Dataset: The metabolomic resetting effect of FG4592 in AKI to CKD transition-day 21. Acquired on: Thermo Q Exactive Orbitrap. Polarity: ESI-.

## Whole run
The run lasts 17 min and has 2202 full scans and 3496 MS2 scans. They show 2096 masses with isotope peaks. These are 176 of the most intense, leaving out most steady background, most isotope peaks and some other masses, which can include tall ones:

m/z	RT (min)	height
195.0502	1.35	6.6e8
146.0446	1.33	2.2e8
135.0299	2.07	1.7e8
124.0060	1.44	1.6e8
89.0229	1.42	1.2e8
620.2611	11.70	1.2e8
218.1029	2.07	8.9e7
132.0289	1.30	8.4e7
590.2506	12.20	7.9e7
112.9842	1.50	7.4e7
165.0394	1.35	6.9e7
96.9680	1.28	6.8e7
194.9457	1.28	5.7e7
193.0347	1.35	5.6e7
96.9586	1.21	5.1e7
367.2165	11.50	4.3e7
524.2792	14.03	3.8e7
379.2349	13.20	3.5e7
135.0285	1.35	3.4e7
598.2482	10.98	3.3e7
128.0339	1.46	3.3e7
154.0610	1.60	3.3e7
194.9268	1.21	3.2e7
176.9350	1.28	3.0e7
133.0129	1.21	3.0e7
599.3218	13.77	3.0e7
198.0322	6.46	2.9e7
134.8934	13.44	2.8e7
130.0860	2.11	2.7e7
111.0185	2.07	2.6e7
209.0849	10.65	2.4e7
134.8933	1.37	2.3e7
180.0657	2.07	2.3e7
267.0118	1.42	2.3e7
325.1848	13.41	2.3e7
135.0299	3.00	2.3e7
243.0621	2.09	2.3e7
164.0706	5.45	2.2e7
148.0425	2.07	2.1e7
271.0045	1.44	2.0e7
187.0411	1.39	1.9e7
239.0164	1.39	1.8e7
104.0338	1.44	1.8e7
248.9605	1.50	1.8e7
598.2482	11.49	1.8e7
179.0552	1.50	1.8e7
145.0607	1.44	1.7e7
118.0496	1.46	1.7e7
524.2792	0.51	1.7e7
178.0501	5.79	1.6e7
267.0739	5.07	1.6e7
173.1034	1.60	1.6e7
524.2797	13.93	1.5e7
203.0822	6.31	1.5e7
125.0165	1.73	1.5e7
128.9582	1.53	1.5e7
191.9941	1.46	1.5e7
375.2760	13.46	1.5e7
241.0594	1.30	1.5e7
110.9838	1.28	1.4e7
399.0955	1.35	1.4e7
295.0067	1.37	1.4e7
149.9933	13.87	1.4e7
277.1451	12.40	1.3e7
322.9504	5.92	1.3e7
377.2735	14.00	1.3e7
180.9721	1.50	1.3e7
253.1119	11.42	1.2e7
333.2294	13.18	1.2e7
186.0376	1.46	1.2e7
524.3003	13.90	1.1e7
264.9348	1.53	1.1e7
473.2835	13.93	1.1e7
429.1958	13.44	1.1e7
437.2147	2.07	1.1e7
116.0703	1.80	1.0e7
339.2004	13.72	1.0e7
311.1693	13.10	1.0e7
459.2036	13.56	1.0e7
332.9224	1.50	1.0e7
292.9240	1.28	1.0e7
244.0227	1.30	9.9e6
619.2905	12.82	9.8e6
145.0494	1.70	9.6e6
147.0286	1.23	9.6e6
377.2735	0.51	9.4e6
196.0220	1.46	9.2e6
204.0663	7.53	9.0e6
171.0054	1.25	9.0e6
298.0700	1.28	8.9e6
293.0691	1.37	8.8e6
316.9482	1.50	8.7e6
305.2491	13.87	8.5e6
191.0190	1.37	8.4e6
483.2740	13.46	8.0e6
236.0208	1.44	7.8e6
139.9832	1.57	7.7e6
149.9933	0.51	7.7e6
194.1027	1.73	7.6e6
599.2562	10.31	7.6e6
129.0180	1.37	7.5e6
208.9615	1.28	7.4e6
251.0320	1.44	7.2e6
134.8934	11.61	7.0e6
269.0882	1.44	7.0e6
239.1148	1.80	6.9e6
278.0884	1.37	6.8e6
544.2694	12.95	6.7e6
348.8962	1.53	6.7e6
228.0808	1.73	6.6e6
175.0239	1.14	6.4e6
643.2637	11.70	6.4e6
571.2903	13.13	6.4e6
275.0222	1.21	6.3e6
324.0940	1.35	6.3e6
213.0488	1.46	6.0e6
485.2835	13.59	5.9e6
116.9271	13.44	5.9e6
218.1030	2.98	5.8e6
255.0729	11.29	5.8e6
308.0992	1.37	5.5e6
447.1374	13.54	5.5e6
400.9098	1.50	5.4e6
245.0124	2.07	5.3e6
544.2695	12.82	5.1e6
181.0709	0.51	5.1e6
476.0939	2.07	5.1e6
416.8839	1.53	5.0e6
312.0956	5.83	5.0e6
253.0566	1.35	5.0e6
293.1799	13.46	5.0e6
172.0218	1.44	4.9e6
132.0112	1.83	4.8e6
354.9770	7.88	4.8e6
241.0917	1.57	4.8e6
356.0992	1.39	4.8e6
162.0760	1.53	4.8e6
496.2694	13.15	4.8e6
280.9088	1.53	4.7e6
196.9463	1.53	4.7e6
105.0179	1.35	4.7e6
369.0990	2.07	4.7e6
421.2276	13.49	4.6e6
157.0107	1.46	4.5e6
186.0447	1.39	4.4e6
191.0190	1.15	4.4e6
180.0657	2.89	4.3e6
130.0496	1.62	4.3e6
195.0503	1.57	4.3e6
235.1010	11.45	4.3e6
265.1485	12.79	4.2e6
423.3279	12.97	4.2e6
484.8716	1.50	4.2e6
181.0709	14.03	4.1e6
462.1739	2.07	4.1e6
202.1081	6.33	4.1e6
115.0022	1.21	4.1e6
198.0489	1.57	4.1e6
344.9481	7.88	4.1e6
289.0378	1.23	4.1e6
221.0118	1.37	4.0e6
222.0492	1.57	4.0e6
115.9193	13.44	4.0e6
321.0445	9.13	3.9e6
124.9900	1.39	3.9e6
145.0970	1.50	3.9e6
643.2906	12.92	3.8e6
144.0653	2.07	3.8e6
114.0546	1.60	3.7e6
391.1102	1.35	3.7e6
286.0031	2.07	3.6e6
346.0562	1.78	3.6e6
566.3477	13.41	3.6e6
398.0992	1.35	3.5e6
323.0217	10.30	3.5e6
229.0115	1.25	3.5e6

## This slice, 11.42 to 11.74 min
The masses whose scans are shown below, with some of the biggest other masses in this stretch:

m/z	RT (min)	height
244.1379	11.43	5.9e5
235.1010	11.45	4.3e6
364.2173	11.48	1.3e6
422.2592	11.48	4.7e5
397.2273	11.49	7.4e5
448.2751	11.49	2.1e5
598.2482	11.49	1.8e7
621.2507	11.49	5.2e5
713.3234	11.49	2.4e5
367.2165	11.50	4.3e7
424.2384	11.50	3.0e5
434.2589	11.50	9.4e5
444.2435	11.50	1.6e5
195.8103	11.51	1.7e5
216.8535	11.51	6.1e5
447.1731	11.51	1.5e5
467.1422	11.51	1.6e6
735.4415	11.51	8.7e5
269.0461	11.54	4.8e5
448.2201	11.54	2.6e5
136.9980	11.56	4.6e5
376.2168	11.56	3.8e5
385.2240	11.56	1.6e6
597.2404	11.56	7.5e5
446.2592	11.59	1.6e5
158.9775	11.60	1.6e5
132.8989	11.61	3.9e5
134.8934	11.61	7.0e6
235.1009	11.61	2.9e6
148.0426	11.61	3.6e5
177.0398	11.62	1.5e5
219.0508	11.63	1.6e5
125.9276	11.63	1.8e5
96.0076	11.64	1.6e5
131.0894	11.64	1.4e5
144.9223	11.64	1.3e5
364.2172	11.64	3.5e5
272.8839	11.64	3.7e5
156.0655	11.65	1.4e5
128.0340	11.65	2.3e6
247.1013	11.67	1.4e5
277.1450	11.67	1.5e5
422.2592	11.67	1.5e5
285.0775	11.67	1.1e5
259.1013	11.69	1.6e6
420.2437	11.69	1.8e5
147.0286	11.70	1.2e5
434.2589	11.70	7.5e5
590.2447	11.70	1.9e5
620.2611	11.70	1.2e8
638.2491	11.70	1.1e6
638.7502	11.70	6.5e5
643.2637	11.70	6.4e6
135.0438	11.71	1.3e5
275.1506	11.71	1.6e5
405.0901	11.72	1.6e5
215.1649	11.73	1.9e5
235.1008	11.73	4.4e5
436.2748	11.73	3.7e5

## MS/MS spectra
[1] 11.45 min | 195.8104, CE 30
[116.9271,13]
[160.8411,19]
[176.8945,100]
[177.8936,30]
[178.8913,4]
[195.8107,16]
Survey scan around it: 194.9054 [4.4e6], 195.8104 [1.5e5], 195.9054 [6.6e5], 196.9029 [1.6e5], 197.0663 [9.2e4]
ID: Reads as inorganic or metal-containing ion. (p = 0.80) The spectrum may be mixed.

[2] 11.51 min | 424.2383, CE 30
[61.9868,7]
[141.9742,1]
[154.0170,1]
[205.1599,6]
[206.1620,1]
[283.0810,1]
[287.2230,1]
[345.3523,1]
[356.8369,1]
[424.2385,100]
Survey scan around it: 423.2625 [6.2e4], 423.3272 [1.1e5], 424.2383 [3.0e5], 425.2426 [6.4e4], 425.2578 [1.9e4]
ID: No formula scored well. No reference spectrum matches.

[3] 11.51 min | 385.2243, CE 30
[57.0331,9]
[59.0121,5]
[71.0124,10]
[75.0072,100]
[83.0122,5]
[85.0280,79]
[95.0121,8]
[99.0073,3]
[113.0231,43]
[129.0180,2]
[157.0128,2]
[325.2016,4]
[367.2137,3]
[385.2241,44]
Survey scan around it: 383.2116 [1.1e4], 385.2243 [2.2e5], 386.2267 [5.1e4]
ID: Ion C20H33O7-, likely [M-H]- of C20H34O7; structure open. (p = 0.99).
Peak formulas, by exact mass: 57.0331: C3H5O-; 59.0121: C2H3O2-; 71.0124: C3H3O2-; 75.0072: C2H3O3-; 83.0122: C4H3O2-; 85.0280: C4H5O2-; 95.0121: C5H3O2-; 113.0231: C5H5O3-

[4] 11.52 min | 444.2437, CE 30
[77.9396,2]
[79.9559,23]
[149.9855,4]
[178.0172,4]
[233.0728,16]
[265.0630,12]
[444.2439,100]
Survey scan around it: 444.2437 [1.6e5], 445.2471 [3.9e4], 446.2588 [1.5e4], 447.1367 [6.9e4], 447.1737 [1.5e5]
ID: Formula candidates: C22H38NO6S- 0.11. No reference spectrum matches.

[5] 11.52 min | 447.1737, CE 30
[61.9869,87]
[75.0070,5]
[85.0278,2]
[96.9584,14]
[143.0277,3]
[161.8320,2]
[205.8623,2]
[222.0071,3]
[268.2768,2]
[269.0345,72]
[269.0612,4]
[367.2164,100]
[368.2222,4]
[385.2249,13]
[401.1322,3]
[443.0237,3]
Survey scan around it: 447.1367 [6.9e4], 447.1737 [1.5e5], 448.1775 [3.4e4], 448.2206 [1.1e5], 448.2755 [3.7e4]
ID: Mass differences fit SO3 to 367.2164. Low-mass fragments fit 75.0070 C2H3O3-. Formula candidates: C26H27N2O3S- 0.11. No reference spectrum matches.

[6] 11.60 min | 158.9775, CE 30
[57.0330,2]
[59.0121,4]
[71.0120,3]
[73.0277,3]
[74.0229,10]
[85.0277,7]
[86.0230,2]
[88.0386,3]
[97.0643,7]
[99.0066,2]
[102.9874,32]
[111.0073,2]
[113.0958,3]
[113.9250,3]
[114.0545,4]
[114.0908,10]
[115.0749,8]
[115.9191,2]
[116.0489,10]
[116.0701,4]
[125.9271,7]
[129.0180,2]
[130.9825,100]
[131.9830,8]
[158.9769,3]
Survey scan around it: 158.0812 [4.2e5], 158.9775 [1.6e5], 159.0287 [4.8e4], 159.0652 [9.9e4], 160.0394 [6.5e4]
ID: Mass differences fit CO to 130.9825. No formula scored well. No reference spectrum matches. The spectrum may be mixed.

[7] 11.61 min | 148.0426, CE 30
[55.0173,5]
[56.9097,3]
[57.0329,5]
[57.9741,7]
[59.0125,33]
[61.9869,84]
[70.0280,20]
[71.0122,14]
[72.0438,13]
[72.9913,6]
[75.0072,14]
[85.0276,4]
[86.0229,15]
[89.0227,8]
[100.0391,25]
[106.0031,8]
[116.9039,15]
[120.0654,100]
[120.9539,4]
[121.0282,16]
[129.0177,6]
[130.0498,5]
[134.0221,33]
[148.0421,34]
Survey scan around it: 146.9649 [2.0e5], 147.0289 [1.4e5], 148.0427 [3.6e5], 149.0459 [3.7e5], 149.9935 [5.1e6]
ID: Mass differences fit CH4S to 100.0391. Low-mass fragments fit 86.0229 C3H4NO2-, 72.0438 C3H6NO-, 71.0122 C3H3O2-, 70.0280 C3H4NO-, 59.0125 C2H3O2-, 57.0329 C3H5O-, 55.0173 C3H3O-. No formula scored well. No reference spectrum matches.

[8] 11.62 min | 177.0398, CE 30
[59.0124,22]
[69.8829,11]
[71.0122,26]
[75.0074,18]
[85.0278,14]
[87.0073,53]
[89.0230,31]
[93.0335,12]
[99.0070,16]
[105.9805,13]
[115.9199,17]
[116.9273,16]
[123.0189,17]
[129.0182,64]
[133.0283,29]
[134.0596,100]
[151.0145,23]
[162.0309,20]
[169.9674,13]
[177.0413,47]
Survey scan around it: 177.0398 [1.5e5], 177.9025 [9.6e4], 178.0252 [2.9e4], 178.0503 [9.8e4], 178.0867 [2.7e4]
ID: Composition C6H9O6-; not identified further.

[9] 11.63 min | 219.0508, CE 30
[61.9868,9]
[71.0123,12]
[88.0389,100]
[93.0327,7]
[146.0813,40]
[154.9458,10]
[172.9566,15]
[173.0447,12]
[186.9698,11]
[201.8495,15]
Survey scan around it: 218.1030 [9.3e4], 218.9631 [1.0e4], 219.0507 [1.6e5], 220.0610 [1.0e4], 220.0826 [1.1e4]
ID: Mass differences fit CH2O2 to 173.0447. Low-mass fragments fit 88.0389 C3H6NO2-, 71.0123 C3H3O2-. No formula scored well. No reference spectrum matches.

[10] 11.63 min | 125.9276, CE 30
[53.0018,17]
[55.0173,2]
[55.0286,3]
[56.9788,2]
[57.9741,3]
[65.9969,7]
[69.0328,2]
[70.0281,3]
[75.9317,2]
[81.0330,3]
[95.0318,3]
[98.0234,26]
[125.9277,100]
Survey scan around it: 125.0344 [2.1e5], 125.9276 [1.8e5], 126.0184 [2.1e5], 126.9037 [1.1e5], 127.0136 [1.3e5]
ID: No formula scored well. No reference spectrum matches. The spectrum may be mixed.

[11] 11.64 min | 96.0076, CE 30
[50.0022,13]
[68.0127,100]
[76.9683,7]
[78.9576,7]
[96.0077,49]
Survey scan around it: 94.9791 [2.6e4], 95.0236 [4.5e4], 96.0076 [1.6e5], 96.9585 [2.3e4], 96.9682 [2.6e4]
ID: Mass differences fit CO to 68.0127, CH2O2 to 50.0022. Low-mass fragments fit 68.0127 C3H2NO-. No formula scored well. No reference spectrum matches.

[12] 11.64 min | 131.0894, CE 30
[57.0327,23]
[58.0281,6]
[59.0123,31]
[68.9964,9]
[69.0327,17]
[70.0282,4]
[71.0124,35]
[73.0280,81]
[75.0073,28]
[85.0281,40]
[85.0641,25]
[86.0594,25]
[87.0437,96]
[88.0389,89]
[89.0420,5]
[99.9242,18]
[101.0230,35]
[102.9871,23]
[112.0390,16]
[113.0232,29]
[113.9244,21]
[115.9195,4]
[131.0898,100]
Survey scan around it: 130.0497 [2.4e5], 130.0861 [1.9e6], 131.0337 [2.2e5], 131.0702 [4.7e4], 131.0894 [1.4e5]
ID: No formula scored well. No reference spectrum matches. The spectrum may be mixed.

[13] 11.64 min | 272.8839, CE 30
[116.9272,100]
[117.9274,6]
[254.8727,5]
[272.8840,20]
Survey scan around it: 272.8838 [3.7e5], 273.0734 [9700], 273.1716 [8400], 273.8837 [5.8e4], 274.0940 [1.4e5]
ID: Reads as inorganic or metal-containing ion. This scan alone may not settle the call. (p = 0.78)

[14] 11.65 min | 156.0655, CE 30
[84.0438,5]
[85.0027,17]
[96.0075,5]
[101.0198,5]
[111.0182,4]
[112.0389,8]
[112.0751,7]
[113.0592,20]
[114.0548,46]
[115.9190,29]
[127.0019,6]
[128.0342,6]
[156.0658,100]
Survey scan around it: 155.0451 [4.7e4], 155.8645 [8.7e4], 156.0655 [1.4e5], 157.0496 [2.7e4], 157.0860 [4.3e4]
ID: [M-H]- of C7H11NO3; best candidate, uncertain: N-acetylproline, CC(=O)N1CCCC1C(=O)O. (p = 0.64) The spectrum may be mixed.
Peak formulas, by exact mass: 84.0438: C4H6NO- (loss of C3H4O2); 96.0075: C4H2NO2- (loss of C3H8O); 112.0389: C5H6NO2- (loss of C2H4O); 112.0751: C6H10NO- (loss of CO2); 113.0592: C6H9O2- (loss of HNCO); 114.0548: C5H8NO2- (loss of C2H2O); 128.0342: C5H6NO3- (loss of C2H4); 156.0658: precursor
Candidates for C7H11NO3 [M-H]-, with the chance of each: N-acetylproline, CC(=O)N1CCCC1C(=O)O 0.64; something else 0.36

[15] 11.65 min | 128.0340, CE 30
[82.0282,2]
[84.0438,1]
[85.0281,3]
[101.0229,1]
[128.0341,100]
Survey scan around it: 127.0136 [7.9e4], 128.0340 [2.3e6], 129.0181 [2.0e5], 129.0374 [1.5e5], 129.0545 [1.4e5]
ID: Composition C5H6NO3-; not identified further. This scan alone may not settle the call. (p = 0.90).
Peak formulas, by exact mass: 82.0282: C4H4NO- (loss of CH2O2); 84.0438: C4H6NO- (loss of CO2); 85.0281: C4H5O2- (loss of HNCO); 101.0229: C4H5O3- (loss of HCN); 128.0341: precursor

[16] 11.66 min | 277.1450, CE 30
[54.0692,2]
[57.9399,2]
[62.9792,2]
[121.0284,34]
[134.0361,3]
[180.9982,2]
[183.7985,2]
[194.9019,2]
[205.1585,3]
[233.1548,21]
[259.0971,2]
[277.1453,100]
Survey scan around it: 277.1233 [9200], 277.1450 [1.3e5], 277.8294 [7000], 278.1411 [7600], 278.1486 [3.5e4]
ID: Ion C16H21O4-, likely [M-H]- of C16H22O4; structure open. (p = 0.95). Class: Benzene and substituted derivatives.
Peak formulas, by exact mass: 121.0284: C7H5O2-; 205.1585: C14H21O- (loss of C2O3); 233.1548: C15H21O2- (loss of CO2)
Candidates for C16H22O4 [M-H]-, with the chance of each: Mono(2-ethylhexyl) terephthalate, CCCCC(CC)COC(=O)c1ccc(C(=O)O)cc1 0.07; 3-(2-ethylhexoxycarbonyl)benzoic acid, CCCCC(CC)COC(=O)c1cccc(C(=O)O)c1 0.05; something else 0.88

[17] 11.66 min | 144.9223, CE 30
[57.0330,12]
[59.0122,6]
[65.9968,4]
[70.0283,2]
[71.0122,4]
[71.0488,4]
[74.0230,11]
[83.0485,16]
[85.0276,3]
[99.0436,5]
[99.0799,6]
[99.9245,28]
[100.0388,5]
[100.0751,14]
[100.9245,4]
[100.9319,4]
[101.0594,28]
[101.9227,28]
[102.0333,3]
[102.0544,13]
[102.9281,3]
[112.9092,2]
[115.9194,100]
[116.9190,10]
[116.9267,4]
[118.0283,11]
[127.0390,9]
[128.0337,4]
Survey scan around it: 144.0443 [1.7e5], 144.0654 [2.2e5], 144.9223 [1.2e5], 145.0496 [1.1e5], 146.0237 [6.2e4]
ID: Likely iron adduct ion: FeC2HO4-. (p = 0.87) The spectrum may be mixed.

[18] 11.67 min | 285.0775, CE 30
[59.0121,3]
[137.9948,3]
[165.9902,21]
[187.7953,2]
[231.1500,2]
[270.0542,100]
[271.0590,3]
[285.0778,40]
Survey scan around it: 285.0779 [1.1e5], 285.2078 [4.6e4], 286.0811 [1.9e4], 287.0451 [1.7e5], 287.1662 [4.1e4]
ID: Likely iron adduct ion: FeC13H20NONa-. (p = 0.64)

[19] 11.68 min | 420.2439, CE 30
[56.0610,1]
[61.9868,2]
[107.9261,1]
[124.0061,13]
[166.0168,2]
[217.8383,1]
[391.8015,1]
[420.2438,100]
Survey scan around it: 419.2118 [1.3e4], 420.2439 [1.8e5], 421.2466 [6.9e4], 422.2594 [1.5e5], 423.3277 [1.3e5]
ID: Formula candidates: C20H38NO6S- 0.09. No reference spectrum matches.

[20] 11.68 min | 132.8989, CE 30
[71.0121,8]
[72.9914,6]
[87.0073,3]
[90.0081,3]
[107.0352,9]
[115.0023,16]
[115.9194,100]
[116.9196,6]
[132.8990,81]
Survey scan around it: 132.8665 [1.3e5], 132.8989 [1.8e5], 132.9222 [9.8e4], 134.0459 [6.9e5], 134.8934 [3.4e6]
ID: No formula scored well. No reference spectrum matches. The spectrum may be mixed.

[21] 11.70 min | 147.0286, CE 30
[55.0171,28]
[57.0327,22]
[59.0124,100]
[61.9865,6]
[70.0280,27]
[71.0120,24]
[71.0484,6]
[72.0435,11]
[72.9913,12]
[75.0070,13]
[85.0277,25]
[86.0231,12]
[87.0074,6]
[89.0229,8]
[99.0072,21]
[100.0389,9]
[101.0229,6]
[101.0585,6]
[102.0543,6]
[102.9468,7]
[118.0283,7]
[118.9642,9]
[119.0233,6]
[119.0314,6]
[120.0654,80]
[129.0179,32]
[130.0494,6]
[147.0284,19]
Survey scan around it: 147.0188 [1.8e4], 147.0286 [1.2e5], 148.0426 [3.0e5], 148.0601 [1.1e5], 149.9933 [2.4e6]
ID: Best ion formula, uncertain: C5H7O5-. (p = 0.71).
Peak formulas, by exact mass: 55.0171: C3H3O- (loss of C2H4O4); 57.0327: C3H5O- (loss of C2H2O4); 59.0124: C2H3O2- (loss of C3H4O3); 71.0120: C3H3O2- (loss of C2H4O3); 72.9913: C2HO3- (loss of C3H6O2); 75.0070: C2H3O3- (loss of C3H4O2); 85.0277: C4H5O2- (loss of CH2O3); 87.0074: C3H3O3- (loss of C2H4O2); 89.0229: C3H5O3- (loss of C2H2O2); 99.0072: C4H3O3- (loss of CH4O2); 101.0229: C4H5O3- (loss of CH2O2); 129.0179: C5H5O4- (loss of H2O); 147.0284: precursor

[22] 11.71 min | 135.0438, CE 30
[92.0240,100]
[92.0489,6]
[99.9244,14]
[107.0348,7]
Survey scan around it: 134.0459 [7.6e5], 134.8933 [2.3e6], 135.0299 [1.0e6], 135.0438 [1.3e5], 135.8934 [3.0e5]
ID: Ion C8H7O2-, likely [M-H]- of C8H8O2; structure open. (p = 0.87) The spectrum may be mixed.
Candidates for C8H8O2 [M-H]-, with the chance of each: Phenylacetic acid, O=C(O)Cc1ccccc1 0.12; 4-Hydroxyacetophenone, CC(=O)c1ccc(O)cc1 0.07; 3-Hydroxyacetophenone, CC(=O)c1cccc(O)c1 0.06; CC(O)=C1C=CC=CC1=O 0.04; 4-Methylbenzoic acid, Cc1ccc(C(=O)O)cc1 0.03; something else 0.68

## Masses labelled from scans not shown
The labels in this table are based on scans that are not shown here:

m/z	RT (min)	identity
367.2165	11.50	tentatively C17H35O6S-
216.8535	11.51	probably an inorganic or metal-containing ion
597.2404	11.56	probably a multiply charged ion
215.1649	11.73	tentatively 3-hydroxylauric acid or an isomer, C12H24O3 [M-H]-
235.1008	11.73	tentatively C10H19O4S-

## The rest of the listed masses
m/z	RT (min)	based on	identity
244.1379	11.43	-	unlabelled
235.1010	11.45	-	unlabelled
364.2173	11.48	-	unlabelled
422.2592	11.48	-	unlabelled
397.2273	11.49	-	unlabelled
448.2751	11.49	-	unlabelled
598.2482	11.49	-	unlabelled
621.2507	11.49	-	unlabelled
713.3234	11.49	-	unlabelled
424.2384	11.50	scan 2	unlabelled
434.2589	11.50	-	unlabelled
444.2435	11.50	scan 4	unlabelled
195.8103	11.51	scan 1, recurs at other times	probably an inorganic or metal-containing ion (perhaps background, or a peak's tail)
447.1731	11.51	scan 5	unlabelled
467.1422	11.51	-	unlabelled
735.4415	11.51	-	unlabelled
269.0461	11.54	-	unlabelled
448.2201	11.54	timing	probably [M+NO3]- of the molecule that gives 385.2240 (C20H34O7)
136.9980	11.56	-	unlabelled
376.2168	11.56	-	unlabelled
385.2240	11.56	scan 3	probably C20H34O7 [M-H]-
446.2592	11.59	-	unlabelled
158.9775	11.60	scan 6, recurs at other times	unlabelled (perhaps background, or a peak's tail)
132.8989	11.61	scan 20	unlabelled
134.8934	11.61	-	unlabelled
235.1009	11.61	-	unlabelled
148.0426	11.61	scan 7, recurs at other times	unlabelled (perhaps background, or a peak's tail)
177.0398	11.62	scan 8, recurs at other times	probably C6H9O6- (perhaps background, or a peak's tail)
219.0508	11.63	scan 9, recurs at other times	unlabelled (perhaps background, or a peak's tail)
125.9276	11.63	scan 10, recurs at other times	unlabelled (perhaps background, or a peak's tail)
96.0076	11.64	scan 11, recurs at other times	unlabelled (perhaps background, or a peak's tail)
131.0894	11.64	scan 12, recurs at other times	unlabelled (perhaps background, or a peak's tail)
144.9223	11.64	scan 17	probably an iron adduct ion
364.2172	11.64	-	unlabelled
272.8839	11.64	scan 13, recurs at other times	probably an inorganic or metal-containing ion (perhaps background, or a peak's tail)
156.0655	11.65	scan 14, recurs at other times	tentatively N-acetylproline, C7H11NO3 [M-H]- (the spectrum may be mixed) (perhaps background, or a peak's tail)
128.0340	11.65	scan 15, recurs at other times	probably C5H6NO3- (perhaps background, or a peak's tail)
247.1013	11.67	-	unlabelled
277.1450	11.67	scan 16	probably C16H22O4 [M-H]-
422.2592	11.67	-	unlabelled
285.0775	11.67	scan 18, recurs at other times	probably an iron adduct ion (perhaps background, or a peak's tail)
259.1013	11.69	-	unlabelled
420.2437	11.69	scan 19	unlabelled
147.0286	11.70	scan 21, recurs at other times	tentatively C5H7O5- (perhaps background, or a peak's tail)
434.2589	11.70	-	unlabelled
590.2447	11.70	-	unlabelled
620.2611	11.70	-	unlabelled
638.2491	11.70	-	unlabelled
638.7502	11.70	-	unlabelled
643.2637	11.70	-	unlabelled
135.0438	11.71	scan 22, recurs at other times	probably C8H8O2 [M-H]- (the spectrum may be mixed) (perhaps background, or a peak's tail)
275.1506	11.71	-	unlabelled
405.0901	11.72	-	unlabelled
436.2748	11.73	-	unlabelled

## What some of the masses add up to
- At 11.56 min, 2 masses probably come from one molecule, C20H34O7: 385.2240 [M-H]- and 448.2201 [M+NO3]-.